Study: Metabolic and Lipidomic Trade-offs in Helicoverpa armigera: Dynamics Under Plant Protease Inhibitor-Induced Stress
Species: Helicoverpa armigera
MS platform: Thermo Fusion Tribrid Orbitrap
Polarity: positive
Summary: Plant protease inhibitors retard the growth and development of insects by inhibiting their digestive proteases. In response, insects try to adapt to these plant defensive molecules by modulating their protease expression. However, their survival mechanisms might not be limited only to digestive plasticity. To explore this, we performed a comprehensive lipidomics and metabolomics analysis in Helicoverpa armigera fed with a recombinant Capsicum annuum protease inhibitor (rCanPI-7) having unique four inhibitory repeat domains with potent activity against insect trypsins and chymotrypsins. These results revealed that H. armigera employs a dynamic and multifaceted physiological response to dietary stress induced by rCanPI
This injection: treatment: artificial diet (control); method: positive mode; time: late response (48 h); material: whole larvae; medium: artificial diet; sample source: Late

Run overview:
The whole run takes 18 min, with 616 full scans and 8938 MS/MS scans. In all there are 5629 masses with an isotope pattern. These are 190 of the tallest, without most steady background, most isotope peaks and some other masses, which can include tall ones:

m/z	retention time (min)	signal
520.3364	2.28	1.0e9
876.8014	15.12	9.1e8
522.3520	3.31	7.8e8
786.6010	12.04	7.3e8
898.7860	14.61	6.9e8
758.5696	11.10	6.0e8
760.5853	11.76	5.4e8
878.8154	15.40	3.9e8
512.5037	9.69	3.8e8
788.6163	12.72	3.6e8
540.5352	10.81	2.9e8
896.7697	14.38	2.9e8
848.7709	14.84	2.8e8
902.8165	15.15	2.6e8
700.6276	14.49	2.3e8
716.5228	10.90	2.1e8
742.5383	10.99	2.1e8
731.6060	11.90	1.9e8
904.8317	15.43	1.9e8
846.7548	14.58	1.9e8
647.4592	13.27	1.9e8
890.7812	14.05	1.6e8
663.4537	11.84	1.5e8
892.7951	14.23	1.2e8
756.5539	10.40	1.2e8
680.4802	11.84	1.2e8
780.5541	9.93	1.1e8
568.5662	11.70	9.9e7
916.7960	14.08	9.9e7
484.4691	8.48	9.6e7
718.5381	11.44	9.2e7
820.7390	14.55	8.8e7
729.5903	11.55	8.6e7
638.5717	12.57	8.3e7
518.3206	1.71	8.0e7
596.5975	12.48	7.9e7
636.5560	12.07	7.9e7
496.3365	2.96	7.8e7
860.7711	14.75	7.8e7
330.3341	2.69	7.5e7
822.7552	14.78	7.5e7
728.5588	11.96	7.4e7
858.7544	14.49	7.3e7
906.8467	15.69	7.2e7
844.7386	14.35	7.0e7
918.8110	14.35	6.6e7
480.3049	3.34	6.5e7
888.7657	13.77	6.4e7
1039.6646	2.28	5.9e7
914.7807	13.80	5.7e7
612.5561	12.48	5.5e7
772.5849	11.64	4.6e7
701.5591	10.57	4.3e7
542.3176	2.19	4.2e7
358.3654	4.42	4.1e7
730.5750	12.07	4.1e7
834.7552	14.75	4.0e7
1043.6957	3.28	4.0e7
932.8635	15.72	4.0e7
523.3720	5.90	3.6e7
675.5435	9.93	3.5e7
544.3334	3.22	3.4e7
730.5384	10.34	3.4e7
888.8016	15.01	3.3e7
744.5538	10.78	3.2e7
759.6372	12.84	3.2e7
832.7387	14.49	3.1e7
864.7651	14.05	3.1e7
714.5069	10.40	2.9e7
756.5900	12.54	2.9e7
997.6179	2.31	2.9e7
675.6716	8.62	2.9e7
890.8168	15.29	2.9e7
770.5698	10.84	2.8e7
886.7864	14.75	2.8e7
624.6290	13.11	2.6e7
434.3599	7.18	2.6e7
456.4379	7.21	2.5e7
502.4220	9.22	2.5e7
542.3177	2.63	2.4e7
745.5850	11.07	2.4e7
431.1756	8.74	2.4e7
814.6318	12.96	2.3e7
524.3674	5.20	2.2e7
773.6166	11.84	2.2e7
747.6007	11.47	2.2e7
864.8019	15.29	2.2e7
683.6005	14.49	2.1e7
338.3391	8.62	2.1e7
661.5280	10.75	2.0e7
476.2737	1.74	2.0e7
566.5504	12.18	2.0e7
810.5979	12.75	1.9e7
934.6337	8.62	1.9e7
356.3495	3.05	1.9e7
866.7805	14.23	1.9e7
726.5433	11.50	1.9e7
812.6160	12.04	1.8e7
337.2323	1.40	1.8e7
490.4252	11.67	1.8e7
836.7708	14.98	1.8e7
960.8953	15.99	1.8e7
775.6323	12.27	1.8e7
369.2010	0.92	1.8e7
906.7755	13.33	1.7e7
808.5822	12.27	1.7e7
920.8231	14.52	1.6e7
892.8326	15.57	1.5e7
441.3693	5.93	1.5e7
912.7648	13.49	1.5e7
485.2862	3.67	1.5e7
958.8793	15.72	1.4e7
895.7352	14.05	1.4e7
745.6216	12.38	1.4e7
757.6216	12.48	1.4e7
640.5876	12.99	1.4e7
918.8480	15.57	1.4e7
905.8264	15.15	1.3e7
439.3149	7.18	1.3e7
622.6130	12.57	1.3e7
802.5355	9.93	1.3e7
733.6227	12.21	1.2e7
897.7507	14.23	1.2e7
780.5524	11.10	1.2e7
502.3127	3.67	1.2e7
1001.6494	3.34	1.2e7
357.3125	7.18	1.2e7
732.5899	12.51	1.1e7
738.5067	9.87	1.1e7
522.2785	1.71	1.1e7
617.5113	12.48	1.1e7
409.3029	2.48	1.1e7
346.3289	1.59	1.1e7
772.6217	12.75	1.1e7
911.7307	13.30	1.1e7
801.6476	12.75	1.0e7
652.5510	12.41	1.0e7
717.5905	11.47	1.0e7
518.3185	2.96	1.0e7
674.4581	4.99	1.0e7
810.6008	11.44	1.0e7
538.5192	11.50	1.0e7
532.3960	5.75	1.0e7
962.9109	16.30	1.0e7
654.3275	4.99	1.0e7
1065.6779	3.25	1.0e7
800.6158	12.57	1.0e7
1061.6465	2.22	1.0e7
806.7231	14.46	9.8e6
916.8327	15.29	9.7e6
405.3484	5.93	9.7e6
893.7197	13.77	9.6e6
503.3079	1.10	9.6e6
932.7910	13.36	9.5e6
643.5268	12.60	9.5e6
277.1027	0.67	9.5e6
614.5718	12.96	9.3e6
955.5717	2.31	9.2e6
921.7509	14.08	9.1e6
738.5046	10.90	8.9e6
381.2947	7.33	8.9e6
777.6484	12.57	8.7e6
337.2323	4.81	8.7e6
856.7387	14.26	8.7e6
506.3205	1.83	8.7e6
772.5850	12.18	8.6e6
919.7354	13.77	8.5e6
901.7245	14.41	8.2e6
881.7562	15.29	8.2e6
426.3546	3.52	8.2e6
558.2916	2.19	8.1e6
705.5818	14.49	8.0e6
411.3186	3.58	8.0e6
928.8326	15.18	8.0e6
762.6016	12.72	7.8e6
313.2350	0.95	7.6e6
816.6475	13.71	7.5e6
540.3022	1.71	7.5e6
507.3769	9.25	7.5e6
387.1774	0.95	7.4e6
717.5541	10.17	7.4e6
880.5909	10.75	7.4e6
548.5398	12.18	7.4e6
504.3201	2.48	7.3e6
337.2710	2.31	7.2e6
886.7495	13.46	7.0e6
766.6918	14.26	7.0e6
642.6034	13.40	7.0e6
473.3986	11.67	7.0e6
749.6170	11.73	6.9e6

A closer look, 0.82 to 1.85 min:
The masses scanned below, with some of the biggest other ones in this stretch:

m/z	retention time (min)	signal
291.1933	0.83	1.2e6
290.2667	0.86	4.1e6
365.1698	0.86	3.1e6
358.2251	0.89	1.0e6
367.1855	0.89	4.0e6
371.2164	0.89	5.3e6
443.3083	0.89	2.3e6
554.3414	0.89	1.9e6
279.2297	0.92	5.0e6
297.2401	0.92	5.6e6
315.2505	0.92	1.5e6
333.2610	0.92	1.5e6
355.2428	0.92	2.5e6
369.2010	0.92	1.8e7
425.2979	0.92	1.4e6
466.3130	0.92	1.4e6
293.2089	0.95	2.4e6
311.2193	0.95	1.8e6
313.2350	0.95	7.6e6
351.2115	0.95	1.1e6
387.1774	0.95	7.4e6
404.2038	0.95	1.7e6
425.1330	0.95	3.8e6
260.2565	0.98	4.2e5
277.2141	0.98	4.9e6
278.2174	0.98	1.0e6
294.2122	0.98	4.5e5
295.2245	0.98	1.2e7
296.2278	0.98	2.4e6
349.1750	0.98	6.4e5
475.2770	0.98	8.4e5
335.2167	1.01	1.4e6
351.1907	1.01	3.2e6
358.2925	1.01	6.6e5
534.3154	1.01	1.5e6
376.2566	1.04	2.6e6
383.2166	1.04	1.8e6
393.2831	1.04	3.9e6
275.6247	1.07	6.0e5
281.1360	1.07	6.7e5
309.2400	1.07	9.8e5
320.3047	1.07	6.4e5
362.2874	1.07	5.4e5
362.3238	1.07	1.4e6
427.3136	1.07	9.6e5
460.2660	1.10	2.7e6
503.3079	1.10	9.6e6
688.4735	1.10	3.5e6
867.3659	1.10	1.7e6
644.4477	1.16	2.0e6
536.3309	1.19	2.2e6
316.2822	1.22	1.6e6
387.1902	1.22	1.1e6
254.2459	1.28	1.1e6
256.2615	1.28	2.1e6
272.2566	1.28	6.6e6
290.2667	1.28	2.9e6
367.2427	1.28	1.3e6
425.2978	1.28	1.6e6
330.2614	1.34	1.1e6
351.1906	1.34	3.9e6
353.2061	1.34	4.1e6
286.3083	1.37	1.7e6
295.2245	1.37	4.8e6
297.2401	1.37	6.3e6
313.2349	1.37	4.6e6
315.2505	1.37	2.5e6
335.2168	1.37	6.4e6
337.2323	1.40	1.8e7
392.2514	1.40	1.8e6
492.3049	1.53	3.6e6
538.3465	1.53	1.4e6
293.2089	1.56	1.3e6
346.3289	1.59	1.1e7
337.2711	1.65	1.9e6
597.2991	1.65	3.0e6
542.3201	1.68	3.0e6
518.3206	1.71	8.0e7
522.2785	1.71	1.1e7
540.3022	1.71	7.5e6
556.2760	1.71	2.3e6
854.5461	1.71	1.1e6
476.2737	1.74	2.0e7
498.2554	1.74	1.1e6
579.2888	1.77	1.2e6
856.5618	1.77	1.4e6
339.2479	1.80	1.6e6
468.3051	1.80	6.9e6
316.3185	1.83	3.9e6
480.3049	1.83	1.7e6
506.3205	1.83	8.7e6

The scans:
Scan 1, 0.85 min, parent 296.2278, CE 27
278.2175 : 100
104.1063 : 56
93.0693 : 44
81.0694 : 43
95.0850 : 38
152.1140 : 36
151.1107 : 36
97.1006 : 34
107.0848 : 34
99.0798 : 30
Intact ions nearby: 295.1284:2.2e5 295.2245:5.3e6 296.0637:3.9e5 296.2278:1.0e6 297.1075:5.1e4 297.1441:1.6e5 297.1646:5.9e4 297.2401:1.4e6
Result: Composition C18H31O3+; not identified further. The selected precursor is its M+1 isotope peak.

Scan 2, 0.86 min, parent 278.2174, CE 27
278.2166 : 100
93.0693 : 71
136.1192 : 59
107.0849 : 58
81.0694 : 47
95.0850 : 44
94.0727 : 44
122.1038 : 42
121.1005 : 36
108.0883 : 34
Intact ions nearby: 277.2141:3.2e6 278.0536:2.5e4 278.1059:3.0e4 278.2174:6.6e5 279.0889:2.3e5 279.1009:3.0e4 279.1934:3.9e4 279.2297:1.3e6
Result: Best ion formula, uncertain: C18H29O2+. The selected precursor is its M+1 isotope peak.

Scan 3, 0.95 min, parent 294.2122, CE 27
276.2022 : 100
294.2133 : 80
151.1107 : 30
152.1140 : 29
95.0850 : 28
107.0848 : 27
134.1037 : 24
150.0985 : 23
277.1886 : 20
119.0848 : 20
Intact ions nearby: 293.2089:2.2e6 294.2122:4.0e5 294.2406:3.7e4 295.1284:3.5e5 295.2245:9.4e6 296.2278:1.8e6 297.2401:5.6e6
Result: Composition C18H29O3+; not identified further. The selected precursor is its M+1 isotope peak.

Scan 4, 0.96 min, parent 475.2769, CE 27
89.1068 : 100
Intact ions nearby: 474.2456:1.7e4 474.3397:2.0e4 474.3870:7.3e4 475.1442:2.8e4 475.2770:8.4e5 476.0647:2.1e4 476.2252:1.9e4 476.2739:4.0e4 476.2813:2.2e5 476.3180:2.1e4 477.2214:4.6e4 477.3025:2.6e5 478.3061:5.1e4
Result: Best ion formula, uncertain: C24H40N2NaO6+. Another ion of the same compound would help confirm this. Estimated probability 0.53.
Fragment ions:
m/z 89.1068 C4H13N2+

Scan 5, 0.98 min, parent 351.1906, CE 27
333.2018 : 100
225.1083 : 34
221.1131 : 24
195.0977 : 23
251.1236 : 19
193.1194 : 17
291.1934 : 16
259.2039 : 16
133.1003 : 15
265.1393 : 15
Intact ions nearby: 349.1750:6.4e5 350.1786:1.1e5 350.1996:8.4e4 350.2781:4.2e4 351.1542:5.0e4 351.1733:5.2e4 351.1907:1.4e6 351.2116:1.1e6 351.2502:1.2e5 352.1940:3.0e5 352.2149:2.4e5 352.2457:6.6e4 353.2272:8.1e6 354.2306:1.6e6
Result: Best ion formula, uncertain: C18H32KO4+. Another ion of the same compound would help confirm this.

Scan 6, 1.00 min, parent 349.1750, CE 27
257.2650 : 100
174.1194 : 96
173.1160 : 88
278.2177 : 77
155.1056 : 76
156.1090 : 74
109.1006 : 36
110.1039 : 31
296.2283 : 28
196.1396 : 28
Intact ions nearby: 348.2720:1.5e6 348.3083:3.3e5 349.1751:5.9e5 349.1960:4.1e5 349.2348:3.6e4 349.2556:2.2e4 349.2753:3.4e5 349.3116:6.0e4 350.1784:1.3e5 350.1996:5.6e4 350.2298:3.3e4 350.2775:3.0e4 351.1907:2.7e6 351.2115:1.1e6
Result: Low-mass fragments fit 109.1006 C8H13+. The spectrum may be mixed.

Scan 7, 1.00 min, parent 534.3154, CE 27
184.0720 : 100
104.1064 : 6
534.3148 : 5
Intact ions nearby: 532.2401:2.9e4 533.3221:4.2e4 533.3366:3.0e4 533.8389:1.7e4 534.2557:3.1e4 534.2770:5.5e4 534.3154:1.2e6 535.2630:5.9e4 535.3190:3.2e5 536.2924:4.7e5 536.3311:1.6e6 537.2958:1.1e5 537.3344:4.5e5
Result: Probably PC 18:2, C26H48NO8P, as [M+H]+. Estimated probability 0.85.
Fragment ions:
m/z 104.1064 C5H14NO+
m/z 184.0720 C5H15NO4P+
m/z 534.3148 precursor

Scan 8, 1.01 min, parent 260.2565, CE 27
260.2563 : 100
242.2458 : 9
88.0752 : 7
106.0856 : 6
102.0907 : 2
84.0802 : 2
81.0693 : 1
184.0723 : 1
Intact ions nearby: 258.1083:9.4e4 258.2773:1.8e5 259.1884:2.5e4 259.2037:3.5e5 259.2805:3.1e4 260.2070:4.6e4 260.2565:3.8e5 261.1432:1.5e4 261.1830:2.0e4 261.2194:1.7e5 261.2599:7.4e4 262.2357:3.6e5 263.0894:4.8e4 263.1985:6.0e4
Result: Ion C15H34NO2+, likely [M+H]+ of C15H33NO2; structure open. Estimated probability 0.77.
Structure candidates, most likely first:
11% Pentadecanoic acid, CCCCCCCCCCCCCCC(=O)O as [M+NH4]+
8% 2-[2-hydroxyethyl(undecyl)amino]ethanol, CCCCCCCCCCCN(CCO)CCO as [M+H]+ (in silico)
81% something else
Fragment ions:
m/z 81.0693 C6H9+
m/z 84.0802 C5H10N+
m/z 88.0752 C4H10NO+
m/z 102.0907 C5H12NO+
m/z 106.0856 C4H12NO2+
m/z 242.2458 C15H32NO+
m/z 260.2563 precursor

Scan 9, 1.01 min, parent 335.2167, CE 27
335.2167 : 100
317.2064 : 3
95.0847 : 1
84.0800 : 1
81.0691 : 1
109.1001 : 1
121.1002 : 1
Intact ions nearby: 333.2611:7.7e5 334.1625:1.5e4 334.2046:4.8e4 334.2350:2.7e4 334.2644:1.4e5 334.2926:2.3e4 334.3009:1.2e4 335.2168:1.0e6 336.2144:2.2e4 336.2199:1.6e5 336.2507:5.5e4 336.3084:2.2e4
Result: Neutral losses: H2O to 317.2064. Low-mass fragments fit 121.1002 C9H13+, 95.0847 C7H11+, 84.0800 C5H10N+, 81.0691 C6H9+.

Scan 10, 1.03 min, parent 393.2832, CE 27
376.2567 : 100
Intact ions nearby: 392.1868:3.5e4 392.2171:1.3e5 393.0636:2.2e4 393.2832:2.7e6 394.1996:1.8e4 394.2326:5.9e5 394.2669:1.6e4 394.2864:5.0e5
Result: Best ion formula, uncertain: C21H37N4O3+. Another ion of the same compound would help confirm this. Estimated probability 0.69.
Fragment ions:
m/z 376.2567 C21H34N3O3+

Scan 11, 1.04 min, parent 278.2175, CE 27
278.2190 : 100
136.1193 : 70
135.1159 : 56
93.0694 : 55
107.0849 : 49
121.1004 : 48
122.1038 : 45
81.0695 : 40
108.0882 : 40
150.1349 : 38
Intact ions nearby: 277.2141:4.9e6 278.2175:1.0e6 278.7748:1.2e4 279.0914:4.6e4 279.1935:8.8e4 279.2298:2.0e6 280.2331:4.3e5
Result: Best ion formula, uncertain: C18H29O2+. The selected precursor is its M+1 isotope peak.

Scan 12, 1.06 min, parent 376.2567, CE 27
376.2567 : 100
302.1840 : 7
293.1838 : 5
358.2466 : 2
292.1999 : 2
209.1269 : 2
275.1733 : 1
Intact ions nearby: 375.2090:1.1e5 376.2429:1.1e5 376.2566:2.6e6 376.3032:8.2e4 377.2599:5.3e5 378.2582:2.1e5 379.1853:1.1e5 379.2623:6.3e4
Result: Elutes with scan 10, which has this ion among its fragments, so it may be a piece broken off in the ion source. Without that clue: [M+H]+ of C21H33N3O3, probably CC(C)(C)C(=O)Nc1cc(NC(=O)C(C)(C)C)cc(NC(=O)C(C)(C)C)c1. Estimated probability 0.76. Class: Benzene and substituted derivatives.
Structure candidates for C21H33N3O3 [M+H]+, most likely first:
76% CC(C)(C)C(=O)Nc1cc(NC(=O)C(C)(C)C)cc(NC(=O)C(C)(C)C)c1
24% something else
Fragment ions:
m/z 209.1269 C11H17N2O2+
m/z 275.1733 C16H23N2O2+ (*c1cc(NC(=O)C(C)(C)C)cc(NC(=O)C(C)(C)C)c1)
m/z 292.1999 C16H26N3O2+ (*Nc1cc(NC(=O)C(C)(C)C)cc(NC(=O)C(C)(C)C)c1)
m/z 293.1838 C16H25N2O3+
m/z 302.1840 C17H24N3O2+
m/z 358.2466 C21H32N3O2+
m/z 376.2567 precursor

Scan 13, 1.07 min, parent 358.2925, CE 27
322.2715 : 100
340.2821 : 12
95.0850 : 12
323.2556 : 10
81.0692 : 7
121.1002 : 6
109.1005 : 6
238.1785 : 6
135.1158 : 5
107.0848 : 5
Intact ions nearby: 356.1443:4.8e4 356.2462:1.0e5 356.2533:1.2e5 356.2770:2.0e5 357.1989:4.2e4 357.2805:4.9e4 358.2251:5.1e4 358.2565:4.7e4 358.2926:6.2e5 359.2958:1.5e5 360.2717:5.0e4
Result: Formula only (level 4): ion C20H40NO4+; adduct uncertain.
Fragment ions:
m/z 81.0692 C6H9+
m/z 95.0850 C7H11+
m/z 107.0848 C8H11+
m/z 109.1005 C8H13+
m/z 121.1002 C9H13+
m/z 135.1158 C10H15+
m/z 322.2715 C20H36NO2+
m/z 323.2556 C20H35O3+
m/z 340.2821 C20H38NO3+

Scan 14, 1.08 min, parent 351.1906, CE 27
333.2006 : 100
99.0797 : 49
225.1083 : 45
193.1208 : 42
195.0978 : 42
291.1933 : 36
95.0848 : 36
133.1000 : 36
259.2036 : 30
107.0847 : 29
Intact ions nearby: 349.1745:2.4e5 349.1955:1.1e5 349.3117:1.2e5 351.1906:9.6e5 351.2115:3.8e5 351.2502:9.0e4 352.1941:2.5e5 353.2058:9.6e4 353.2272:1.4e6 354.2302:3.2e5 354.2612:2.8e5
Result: Best ion formula, uncertain: C18H32KO4+. Another ion of the same compound would help confirm this.

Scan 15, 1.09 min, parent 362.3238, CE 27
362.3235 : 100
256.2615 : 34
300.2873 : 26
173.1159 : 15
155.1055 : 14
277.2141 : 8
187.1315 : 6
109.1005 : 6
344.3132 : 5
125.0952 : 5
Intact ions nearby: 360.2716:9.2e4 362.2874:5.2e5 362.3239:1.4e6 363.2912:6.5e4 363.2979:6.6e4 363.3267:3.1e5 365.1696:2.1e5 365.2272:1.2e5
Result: Best ion formula, uncertain: C20H44NO4+. Estimated probability 0.73.
Fragment ions:
m/z 109.1005 C8H13+
m/z 125.0952 C8H13O+
m/z 155.1055 C9H15O2+
m/z 173.1159 C9H17O3+
m/z 187.1315 C10H19O3+
m/z 256.2615 C16H34NO+
m/z 300.2873 C18H38NO2+
m/z 344.3132 C20H42NO3+
m/z 362.3235 precursor

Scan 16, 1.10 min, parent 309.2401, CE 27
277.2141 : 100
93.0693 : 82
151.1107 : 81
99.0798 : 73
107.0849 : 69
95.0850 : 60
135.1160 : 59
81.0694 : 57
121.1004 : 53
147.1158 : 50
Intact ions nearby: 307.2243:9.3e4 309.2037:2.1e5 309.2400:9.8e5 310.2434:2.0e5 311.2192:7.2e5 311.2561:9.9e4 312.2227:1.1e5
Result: Probably FA 18:3;O methyl ester, C19H32O3, as [M+H]+. Estimated probability 0.72.
Fragment ions:
m/z 81.0694 C6H9+
m/z 93.0693 C7H9+
m/z 95.0850 C7H11+
m/z 99.0798 C6H11O+
m/z 107.0849 C8H11+
m/z 121.1004 C9H13+
m/z 135.1160 C10H15+
m/z 147.1158 C11H15+
m/z 151.1107 C10H15O+
m/z 277.2141 C18H29O2+

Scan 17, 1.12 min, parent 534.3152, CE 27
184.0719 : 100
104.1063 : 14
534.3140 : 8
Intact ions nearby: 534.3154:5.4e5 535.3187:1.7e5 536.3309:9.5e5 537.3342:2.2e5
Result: Probably PC 18:2, C26H48NO8P, as [M+H]+. Estimated probability 0.87.
Fragment ions:
m/z 104.1063 C5H14NO+
m/z 184.0719 C5H15NO4P+
m/z 534.3140 precursor

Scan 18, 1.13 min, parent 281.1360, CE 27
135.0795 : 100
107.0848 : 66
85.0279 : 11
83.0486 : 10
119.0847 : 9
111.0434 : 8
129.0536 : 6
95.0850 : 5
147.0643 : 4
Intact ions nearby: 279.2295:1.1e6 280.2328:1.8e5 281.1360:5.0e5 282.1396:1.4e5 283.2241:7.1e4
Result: Composition C15H21O5+; not identified further. Estimated probability 0.99.
Structure candidates for C15H22O6 [M+H-H2O]+, most likely first:
9% Cc1ccc(C2OC(CO)C(O)C(C(O)CO)O2)cc1C
5% Cc1ccc(C2OCC(O)C(C(O)C(O)CO)O2)c(C)c1
86% something else
Fragment ions:
m/z 83.0486 C5H7O+
m/z 85.0279 C4H5O2+
m/z 95.0850 C7H11+
m/z 107.0848 C8H11+
m/z 111.0434 C6H7O2+
m/z 119.0847 C9H11+
m/z 129.0536 C6H9O3+
m/z 135.0795 C9H11O+
m/z 147.0643 C6H11O4+

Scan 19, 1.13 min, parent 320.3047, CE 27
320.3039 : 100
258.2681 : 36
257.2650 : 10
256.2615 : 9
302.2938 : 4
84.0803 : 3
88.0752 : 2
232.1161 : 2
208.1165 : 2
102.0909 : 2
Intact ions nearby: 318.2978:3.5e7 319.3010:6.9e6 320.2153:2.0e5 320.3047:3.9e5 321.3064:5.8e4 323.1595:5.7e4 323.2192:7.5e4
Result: Neutral losses: H2O to 302.2938. Low-mass fragments fit 88.0752 C4H10NO+, 84.0803 C5H10N+.

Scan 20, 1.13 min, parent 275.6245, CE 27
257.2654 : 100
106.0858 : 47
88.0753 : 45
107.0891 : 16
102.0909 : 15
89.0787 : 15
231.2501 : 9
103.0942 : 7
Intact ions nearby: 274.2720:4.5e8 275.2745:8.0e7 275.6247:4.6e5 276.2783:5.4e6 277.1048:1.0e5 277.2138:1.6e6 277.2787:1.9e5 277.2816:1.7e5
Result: Not annotated. The spectrum may be mixed.

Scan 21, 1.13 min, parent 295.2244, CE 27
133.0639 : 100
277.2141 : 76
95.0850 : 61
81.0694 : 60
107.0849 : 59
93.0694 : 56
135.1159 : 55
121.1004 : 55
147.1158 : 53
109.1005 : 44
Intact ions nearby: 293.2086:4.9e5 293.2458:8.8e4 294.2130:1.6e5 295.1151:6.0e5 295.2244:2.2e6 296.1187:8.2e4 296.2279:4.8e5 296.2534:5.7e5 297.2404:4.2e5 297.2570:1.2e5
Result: Composition C18H31O3+; not identified further. Estimated probability 1.00.
Fragment ions:
m/z 81.0694 C6H9+
m/z 93.0694 C7H9+
m/z 95.0850 C7H11+
m/z 107.0849 C8H11+
m/z 109.1005 C8H13+
m/z 121.1004 C9H13+
m/z 133.0639 C9H9O+
m/z 135.1159 C10H15+
m/z 147.1158 C11H15+
m/z 277.2141 C18H29O2+

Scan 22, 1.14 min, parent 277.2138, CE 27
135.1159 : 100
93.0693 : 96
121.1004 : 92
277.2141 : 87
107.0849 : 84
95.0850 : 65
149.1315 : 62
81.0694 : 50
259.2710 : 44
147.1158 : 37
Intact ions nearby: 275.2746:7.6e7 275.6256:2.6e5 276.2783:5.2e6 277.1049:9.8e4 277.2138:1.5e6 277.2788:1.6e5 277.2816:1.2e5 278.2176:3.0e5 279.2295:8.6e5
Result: Comes out with scan 21, whose fragments include this mass, so it may be a piece formed before the scan. Without that clue: Composition C18H29O2+; not identified further. Estimated probability 1.00.
Fragment ions:
m/z 81.0694 C6H9+
m/z 93.0693 C7H9+
m/z 95.0850 C7H11+
m/z 107.0849 C8H11+
m/z 121.1004 C9H13+
m/z 135.1159 C10H15+
m/z 147.1158 C11H15+
m/z 149.1315 C11H17+
m/z 277.2141 precursor

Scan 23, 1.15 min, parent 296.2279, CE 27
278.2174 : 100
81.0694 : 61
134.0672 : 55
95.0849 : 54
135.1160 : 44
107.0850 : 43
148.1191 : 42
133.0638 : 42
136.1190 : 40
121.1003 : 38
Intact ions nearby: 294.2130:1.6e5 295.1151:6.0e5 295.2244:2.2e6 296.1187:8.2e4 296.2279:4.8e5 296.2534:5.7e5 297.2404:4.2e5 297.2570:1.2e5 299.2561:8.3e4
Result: Best ion formula, uncertain: C18H31O3+. The selected precursor is its M+1 isotope peak. The spectrum may be mixed.

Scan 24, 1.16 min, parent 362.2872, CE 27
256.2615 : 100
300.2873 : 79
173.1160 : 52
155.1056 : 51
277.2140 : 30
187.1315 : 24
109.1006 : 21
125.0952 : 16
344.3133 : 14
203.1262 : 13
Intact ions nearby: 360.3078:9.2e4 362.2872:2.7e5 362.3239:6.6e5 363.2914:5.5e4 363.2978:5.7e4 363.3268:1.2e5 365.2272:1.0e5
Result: Ranked ion formulas (unconfirmed): C19H40NO5+, score 0.41. Low-mass fragments fit 109.1006 C8H13+. The spectrum may be mixed.

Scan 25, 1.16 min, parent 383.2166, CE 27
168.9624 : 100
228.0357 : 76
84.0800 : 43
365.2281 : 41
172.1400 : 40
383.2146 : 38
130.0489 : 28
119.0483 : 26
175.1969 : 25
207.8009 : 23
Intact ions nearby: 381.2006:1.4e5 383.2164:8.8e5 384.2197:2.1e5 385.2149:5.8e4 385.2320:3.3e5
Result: Low-mass fragments fit 130.0489 C5H8NO3+, 84.0800 C5H10N+.

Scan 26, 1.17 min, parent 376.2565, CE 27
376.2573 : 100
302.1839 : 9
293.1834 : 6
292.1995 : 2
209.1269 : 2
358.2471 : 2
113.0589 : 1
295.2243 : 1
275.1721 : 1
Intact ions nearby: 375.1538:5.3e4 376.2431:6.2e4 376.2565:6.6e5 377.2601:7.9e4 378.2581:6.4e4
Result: Elutes with scan 10, which has this ion among its fragments, so it may be a piece broken off in the ion source. Without that clue: [M+H]+ of C21H33N3O3, probably CC(C)(C)C(=O)Nc1cc(NC(=O)C(C)(C)C)cc(NC(=O)C(C)(C)C)c1. Estimated probability 0.75.
Structure candidates for C21H33N3O3 [M+H]+, most likely first:
75% CC(C)(C)C(=O)Nc1cc(NC(=O)C(C)(C)C)cc(NC(=O)C(C)(C)C)c1
25% something else
Fragment ions:
m/z 113.0589 C6H9O2+
m/z 209.1269 C11H17N2O2+
m/z 275.1721 C16H23N2O2+ (*c1cc(NC(=O)C(C)(C)C)cc(NC(=O)C(C)(C)C)c1)
m/z 292.1995 C16H26N3O2+ (*Nc1cc(NC(=O)C(C)(C)C)cc(NC(=O)C(C)(C)C)c1)
m/z 293.1834 C16H25N2O3+
m/z 295.2243 C18H31O3+
m/z 302.1839 C17H24N3O2+
m/z 358.2471 C21H32N3O2+
m/z 376.2573 precursor

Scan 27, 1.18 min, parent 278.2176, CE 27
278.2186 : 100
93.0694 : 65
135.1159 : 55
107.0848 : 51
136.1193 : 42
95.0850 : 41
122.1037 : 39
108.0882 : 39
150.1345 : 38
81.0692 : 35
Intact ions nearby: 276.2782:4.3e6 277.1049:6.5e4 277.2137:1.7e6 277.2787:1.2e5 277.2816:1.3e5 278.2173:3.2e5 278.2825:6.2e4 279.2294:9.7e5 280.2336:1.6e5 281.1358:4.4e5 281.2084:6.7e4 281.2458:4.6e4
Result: Best ion formula, uncertain: C18H29O2+. The selected precursor is its M+1 isotope peak. Estimated probability 0.74.

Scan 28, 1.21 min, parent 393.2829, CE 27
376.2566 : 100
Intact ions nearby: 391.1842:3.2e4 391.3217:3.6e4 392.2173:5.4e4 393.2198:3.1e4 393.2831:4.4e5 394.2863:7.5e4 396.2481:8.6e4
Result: Appears at about the same time as scan 12, and together they fit one molecule, C21H33N3O3, as [M+H]+ there and [M+NH4]+ here. The ion is then C21H37N4O3+.
Fragment ions:
m/z 376.2566 C21H34N3O3+

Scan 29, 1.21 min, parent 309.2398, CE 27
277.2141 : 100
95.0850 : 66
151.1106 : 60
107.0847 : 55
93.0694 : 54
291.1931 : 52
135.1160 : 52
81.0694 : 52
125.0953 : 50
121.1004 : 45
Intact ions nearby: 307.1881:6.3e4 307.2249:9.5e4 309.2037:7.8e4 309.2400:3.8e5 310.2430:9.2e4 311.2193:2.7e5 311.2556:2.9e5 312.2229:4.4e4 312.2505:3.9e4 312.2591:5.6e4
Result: Probably FA 18:3;O methyl ester, C19H32O3, as [M+H]+. Estimated probability 0.72.
Fragment ions:
m/z 81.0694 C6H9+
m/z 93.0694 C7H9+
m/z 95.0850 C7H11+
m/z 107.0847 C8H11+
m/z 121.1004 C9H13+
m/z 125.0953 C8H13O+
m/z 135.1160 C10H15+
m/z 151.1106 C10H15O+
m/z 277.2141 C18H29O2+

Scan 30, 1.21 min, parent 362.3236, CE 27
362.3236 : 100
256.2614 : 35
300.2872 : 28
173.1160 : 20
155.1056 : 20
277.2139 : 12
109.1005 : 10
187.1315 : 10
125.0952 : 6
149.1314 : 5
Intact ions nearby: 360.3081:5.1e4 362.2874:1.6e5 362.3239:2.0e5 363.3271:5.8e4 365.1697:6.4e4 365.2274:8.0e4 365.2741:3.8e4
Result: Best ion formula, uncertain: C20H44NO4+. Estimated probability 0.73.
Fragment ions:
m/z 109.1005 C8H13+
m/z 125.0952 C8H13O+
m/z 149.1314 C11H17+
m/z 155.1056 C9H15O2+
m/z 173.1160 C9H17O3+
m/z 187.1315 C10H19O3+
m/z 256.2614 C16H34NO+
m/z 300.2872 C18H38NO2+
m/z 362.3236 precursor

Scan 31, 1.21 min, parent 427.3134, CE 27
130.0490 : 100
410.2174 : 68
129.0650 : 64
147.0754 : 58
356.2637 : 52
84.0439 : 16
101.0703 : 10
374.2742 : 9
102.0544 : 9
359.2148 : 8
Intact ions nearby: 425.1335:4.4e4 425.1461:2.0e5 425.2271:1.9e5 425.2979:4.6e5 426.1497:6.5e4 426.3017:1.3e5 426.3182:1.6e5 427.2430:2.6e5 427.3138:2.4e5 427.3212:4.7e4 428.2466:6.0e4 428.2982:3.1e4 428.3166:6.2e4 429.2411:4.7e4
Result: Ion C23H43N2O5+, likely [M+H]+ of C23H42N2O5; structure open. Estimated probability 0.91. Class: Carboxylic acids and derivatives.
Fragment ions:
m/z 84.0439 C4H6NO+
m/z 101.0703 C4H9N2O+
m/z 102.0544 C4H8NO2+
m/z 129.0650 C5H9N2O2+
m/z 130.0490 C5H8NO3+
m/z 147.0754 C5H11N2O3+

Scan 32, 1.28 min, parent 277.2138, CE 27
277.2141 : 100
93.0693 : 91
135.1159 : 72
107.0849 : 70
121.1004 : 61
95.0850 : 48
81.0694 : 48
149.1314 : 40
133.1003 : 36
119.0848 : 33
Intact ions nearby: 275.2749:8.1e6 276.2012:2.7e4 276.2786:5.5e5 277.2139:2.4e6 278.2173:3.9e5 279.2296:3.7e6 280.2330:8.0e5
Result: Elutes with scan 21, which has this ion among its fragments, so it may be a piece formed before the scan. Going by this scan only: Composition C18H29O2+; not identified further. Estimated probability 1.00.
Fragment ions:
m/z 81.0694 C6H9+
m/z 93.0693 C7H9+
m/z 95.0850 C7H11+
m/z 107.0849 C8H11+
m/z 119.0848 C9H11+
m/z 121.1004 C9H13+
m/z 133.1003 C10H13+
m/z 135.1159 C10H15+
m/z 149.1314 C11H17+
m/z 277.2141 precursor

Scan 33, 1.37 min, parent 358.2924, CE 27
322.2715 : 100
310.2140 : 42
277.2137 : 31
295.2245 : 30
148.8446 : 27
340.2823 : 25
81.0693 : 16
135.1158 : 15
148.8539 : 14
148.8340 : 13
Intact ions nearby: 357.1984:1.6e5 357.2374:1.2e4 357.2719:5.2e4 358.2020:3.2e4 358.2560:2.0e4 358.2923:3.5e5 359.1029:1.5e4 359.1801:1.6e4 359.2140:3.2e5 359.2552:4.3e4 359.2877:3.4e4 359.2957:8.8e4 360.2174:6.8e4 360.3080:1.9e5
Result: Best ion formula, uncertain: C20H40NO4+. Estimated probability 0.78.
Fragment ions:
m/z 81.0693 C6H9+
m/z 135.1158 C10H15+
m/z 277.2137 C18H29O2+
m/z 295.2245 C18H31O3+
m/z 322.2715 C20H36NO2+
m/z 340.2823 C20H38NO3+

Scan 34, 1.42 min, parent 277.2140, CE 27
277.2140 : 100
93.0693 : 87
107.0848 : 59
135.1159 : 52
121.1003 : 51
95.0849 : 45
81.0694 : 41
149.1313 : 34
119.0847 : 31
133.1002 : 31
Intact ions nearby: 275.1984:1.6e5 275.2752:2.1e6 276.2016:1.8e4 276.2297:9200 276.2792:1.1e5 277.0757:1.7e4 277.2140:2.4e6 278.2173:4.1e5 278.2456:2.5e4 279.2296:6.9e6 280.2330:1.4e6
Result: This mass peaks at the same time as that of scan 21, whose fragments include this mass, so it may be a piece broken off in the ion source. From this scan alone: Composition C18H29O2+; not identified further. Estimated probability 1.00.
Fragment ions:
m/z 81.0694 C6H9+
m/z 93.0693 C7H9+
m/z 95.0849 C7H11+
m/z 107.0848 C8H11+
m/z 119.0847 C9H11+
m/z 121.1003 C9H13+
m/z 133.1002 C10H13+
m/z 135.1159 C10H15+
m/z 149.1313 C11H17+
m/z 277.2140 precursor

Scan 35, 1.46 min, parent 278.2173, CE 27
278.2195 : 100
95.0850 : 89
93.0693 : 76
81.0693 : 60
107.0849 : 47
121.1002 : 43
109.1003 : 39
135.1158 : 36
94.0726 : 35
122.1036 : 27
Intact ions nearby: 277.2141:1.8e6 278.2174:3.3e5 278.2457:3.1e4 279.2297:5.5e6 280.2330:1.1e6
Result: Low-mass fragments fit 109.1003 C8H13+, 95.0850 C7H11+, 81.0693 C6H9+.

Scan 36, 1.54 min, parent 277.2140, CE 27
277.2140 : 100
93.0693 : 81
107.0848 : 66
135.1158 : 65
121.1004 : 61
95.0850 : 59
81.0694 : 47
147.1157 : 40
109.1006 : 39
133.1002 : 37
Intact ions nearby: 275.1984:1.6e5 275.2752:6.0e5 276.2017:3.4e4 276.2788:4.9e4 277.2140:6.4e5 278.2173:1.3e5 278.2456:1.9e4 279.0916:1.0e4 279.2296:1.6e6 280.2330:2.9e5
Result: This mass peaks at the same time as that of scan 21, whose fragments include this mass, so it may be a piece broken off in the ion source. Without that clue: Composition C18H29O2+; not identified further. Estimated probability 1.00.
Fragment ions:
m/z 81.0694 C6H9+
m/z 93.0693 C7H9+
m/z 95.0850 C7H11+
m/z 107.0848 C8H11+
m/z 109.1006 C8H13+
m/z 121.1004 C9H13+
m/z 133.1002 C10H13+
m/z 135.1158 C10H15+
m/z 147.1157 C11H15+
m/z 277.2140 precursor

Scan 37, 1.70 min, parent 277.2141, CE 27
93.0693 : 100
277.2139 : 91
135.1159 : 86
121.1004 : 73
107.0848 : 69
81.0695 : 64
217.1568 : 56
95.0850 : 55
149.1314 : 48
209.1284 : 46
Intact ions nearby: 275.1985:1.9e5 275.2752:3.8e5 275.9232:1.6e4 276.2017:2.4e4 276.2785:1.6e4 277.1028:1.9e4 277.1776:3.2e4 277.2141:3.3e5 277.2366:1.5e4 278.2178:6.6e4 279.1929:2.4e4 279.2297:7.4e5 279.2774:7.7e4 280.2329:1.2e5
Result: This mass peaks at the same time as that of scan 21, whose fragments include this mass, so it may be a piece broken off in the ion source. Going by this scan only: Composition C18H29O2+; not identified further. Estimated probability 1.00.
Fragment ions:
m/z 81.0695 C6H9+
m/z 93.0693 C7H9+
m/z 95.0850 C7H11+
m/z 107.0848 C8H11+
m/z 121.1004 C9H13+
m/z 135.1159 C10H15+
m/z 149.1314 C11H17+
m/z 217.1568 C15H21O+
m/z 277.2139 precursor

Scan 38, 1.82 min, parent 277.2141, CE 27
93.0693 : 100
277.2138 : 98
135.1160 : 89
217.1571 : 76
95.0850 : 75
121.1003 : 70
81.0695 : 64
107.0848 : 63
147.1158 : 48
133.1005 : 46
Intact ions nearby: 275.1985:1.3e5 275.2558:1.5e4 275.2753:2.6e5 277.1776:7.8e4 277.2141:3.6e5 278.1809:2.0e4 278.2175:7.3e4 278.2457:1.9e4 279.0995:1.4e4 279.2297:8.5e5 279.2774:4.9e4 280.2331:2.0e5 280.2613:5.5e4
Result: This mass peaks at the same time as that of scan 21, which has this ion among its fragments, so it may be a piece broken off in the ion source. From this scan alone: Composition C18H29O2+; not identified further. Estimated probability 0.98. Class: Fatty Acyls.
Fragment ions:
m/z 81.0695 C6H9+
m/z 93.0693 C7H9+
m/z 95.0850 C7H11+
m/z 107.0848 C8H11+
m/z 121.1003 C9H13+
m/z 133.1005 C10H13+
m/z 135.1160 C10H15+
m/z 147.1158 C11H15+
m/z 217.1571 C15H21O+
m/z 277.2138 precursor

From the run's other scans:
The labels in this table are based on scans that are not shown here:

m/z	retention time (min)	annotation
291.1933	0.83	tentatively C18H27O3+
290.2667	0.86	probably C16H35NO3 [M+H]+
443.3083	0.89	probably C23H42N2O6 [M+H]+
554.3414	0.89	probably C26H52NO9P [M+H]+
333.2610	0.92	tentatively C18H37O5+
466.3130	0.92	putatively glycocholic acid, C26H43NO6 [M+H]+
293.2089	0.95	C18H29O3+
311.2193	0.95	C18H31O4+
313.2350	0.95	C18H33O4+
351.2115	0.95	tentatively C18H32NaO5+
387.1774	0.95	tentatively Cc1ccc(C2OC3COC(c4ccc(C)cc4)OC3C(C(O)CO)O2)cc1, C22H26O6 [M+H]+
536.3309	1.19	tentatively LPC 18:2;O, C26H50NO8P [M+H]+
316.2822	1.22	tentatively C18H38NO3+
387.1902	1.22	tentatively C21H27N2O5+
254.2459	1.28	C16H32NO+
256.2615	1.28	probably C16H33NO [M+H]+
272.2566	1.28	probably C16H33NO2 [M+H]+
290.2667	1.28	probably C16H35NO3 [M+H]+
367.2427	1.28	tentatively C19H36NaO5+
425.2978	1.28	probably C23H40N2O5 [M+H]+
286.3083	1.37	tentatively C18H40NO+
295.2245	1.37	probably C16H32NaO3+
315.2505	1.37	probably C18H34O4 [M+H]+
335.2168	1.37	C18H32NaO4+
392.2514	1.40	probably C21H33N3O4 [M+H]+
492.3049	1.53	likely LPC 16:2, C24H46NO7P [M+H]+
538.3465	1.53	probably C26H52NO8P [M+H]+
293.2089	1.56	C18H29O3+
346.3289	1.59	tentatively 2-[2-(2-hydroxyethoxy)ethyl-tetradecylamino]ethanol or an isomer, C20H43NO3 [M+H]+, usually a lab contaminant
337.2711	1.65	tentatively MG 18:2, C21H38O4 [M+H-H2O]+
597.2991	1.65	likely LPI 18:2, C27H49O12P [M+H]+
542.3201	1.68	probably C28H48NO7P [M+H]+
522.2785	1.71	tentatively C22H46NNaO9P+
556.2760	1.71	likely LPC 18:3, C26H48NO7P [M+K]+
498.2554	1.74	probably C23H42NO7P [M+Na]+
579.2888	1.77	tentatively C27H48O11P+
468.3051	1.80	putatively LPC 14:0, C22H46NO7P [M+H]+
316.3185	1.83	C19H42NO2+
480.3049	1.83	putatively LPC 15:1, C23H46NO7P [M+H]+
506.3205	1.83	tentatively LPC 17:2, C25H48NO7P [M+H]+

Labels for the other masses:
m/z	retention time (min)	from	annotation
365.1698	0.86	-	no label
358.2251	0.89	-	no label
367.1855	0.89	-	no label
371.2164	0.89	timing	probably [M+K]+ of the molecule that gives 333.2610 (tentatively C18H36O5)
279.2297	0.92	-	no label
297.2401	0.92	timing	probably [M+H-2H2O]+ of the molecule that gives 333.2610 (tentatively C18H36O5)
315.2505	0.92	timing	probably [M+H-H2O]+ of the molecule that gives 333.2610 (tentatively C18H36O5)
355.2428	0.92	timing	probably [M+Na]+ of the molecule that gives 333.2610 (tentatively C18H36O5)
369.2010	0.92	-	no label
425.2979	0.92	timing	probably [M+H-H2O]+ of the molecule that gives 443.3083 (C23H42N2O6)
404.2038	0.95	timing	probably [M+NH4]+ of the molecule that gives 387.1774 (C22H26O6)
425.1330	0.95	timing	probably [M+K]+ of the molecule that gives 387.1774 (C22H26O6)
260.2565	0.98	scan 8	probably C15H33NO2 [M+H]+
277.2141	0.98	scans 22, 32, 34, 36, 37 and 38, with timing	probably [M+H-2H2O]+ of the molecule that gives 313.2350 (C18H32O4)
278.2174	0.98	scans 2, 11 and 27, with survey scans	probably an isotope peak of 277.2141
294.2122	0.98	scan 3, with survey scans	probably an isotope peak of 293.2089
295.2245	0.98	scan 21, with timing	probably [M+H-H2O]+ of the molecule that gives 313.2350 (C18H32O4)
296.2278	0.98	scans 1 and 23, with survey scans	probably an isotope peak of 295.2245
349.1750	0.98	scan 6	no label
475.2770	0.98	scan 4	tentatively C24H40N2NaO6+
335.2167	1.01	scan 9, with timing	probably [M+Na]+ of the molecule that gives 313.2350 (C18H32O4)
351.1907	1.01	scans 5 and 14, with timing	probably [M+K]+ of the molecule that gives 313.2350 (C18H32O4)
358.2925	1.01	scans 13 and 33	C20H40NO4+
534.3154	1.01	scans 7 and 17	likely PC 18:2, C26H48NO8P [M+H]+
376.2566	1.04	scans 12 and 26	likely CC(C)(C)C(=O)Nc1cc(NC(=O)C(C)(C)C)cc(NC(=O)C(C)(C)C)c1, C21H33N3O3 [M+H]+, usually a lab contaminant
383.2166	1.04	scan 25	no label
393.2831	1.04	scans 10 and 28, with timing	probably [M+NH4]+ of the molecule that gives 376.2566 (C21H33N3O3), usually a lab contaminant
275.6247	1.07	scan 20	no label
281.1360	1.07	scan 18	C15H21O5+
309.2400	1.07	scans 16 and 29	likely FA 18:3;O methyl ester, C19H32O3 [M+H]+
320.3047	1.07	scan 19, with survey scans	probably an isotope peak of 318.2978
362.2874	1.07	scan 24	no label
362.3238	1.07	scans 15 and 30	tentatively C20H44NO4+
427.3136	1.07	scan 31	probably C23H42N2O5 [M+H]+
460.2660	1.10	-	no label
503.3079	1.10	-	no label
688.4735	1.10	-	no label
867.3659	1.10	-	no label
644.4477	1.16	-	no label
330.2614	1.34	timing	probably [M+NH4]+ of the molecule that gives 335.2168 (C18H32O4)
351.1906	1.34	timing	probably [M+K]+ of the molecule that gives 335.2168 (C18H32O4)
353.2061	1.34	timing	probably [M+K]+ of the molecule that gives 315.2505 (C18H34O4)
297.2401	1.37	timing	probably [M+H-H2O]+ of the molecule that gives 315.2505 (C18H34O4)
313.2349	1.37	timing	probably [M+H]+ of the molecule that gives 335.2168 (C18H32O4)
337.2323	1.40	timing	probably [M+Na]+ of the molecule that gives 315.2505 (C18H34O4)
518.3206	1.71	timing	probably [M+H]+ of the molecule that gives 556.2760 (likely LPC 18:3)
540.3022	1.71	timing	probably [M+Na]+ of the molecule that gives 556.2760 (likely LPC 18:3)
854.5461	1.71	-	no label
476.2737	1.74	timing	probably [M+H]+ of the molecule that gives 498.2554 (C23H42NO7P)
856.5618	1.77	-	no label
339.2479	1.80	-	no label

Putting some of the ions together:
- At 0.89 min, 2 masses probably come from one molecule, C23H42N2O6: 443.3083 [M+H]+ and 425.2979 [M+H-H2O]+.
- At 0.92 min, 5 masses probably come from one molecule, C18H36O5: 333.2610 [M+H]+, 355.2428 [M+Na]+, 371.2164 [M+K]+, 315.2505 [M+H-H2O]+ and 297.2401 [M+H-2H2O]+.
- At 0.95 min, 3 masses probably come from one molecule, tentatively Cc1ccc(C2OC3COC(c4ccc(C)cc4)OC3C(C(O)CO)O2)cc1 (C22H26O6): 387.1774 [M+H]+, 404.2038 [M+NH4]+ and 425.1330 [M+K]+.
- At 0.95 min, 5 masses probably come from one molecule, C18H32O4: 313.2350 [M+H]+, 335.2167 [M+Na]+, 351.1907 [M+K]+, 295.2245 [M+H-H2O]+ and 277.2141 [M+H-2H2O]+.
- At 1.04 min, 2 masses probably come from one molecule, likely CC(C)(C)C(=O)Nc1cc(NC(=O)C(C)(C)C)cc(NC(=O)C(C)(C)C)c1 (C21H33N3O3), usually a lab contaminant: 376.2566 [M+H]+ and 393.2831 [M+NH4]+.
- At 1.37 min, 4 masses probably come from one molecule, C18H34O4: 315.2505 [M+H]+, 337.2323 [M+Na]+, 353.2061 [M+K]+ and 297.2401 [M+H-H2O]+.
- At 1.37 min, 4 masses probably come from one molecule, C18H32O4: 335.2168 [M+Na]+, 313.2349 [M+H]+, 330.2614 [M+NH4]+ and 351.1906 [M+K]+.
- At 1.71 min, 3 masses probably come from one molecule, likely LPC 18:3 (C26H48NO7P): 556.2760 [M+K]+, 518.3206 [M+H]+ and 540.3022 [M+Na]+.
- At 1.74 min, 2 masses probably come from one molecule, C23H42NO7P: 498.2554 [M+Na]+ and 476.2737 [M+H]+.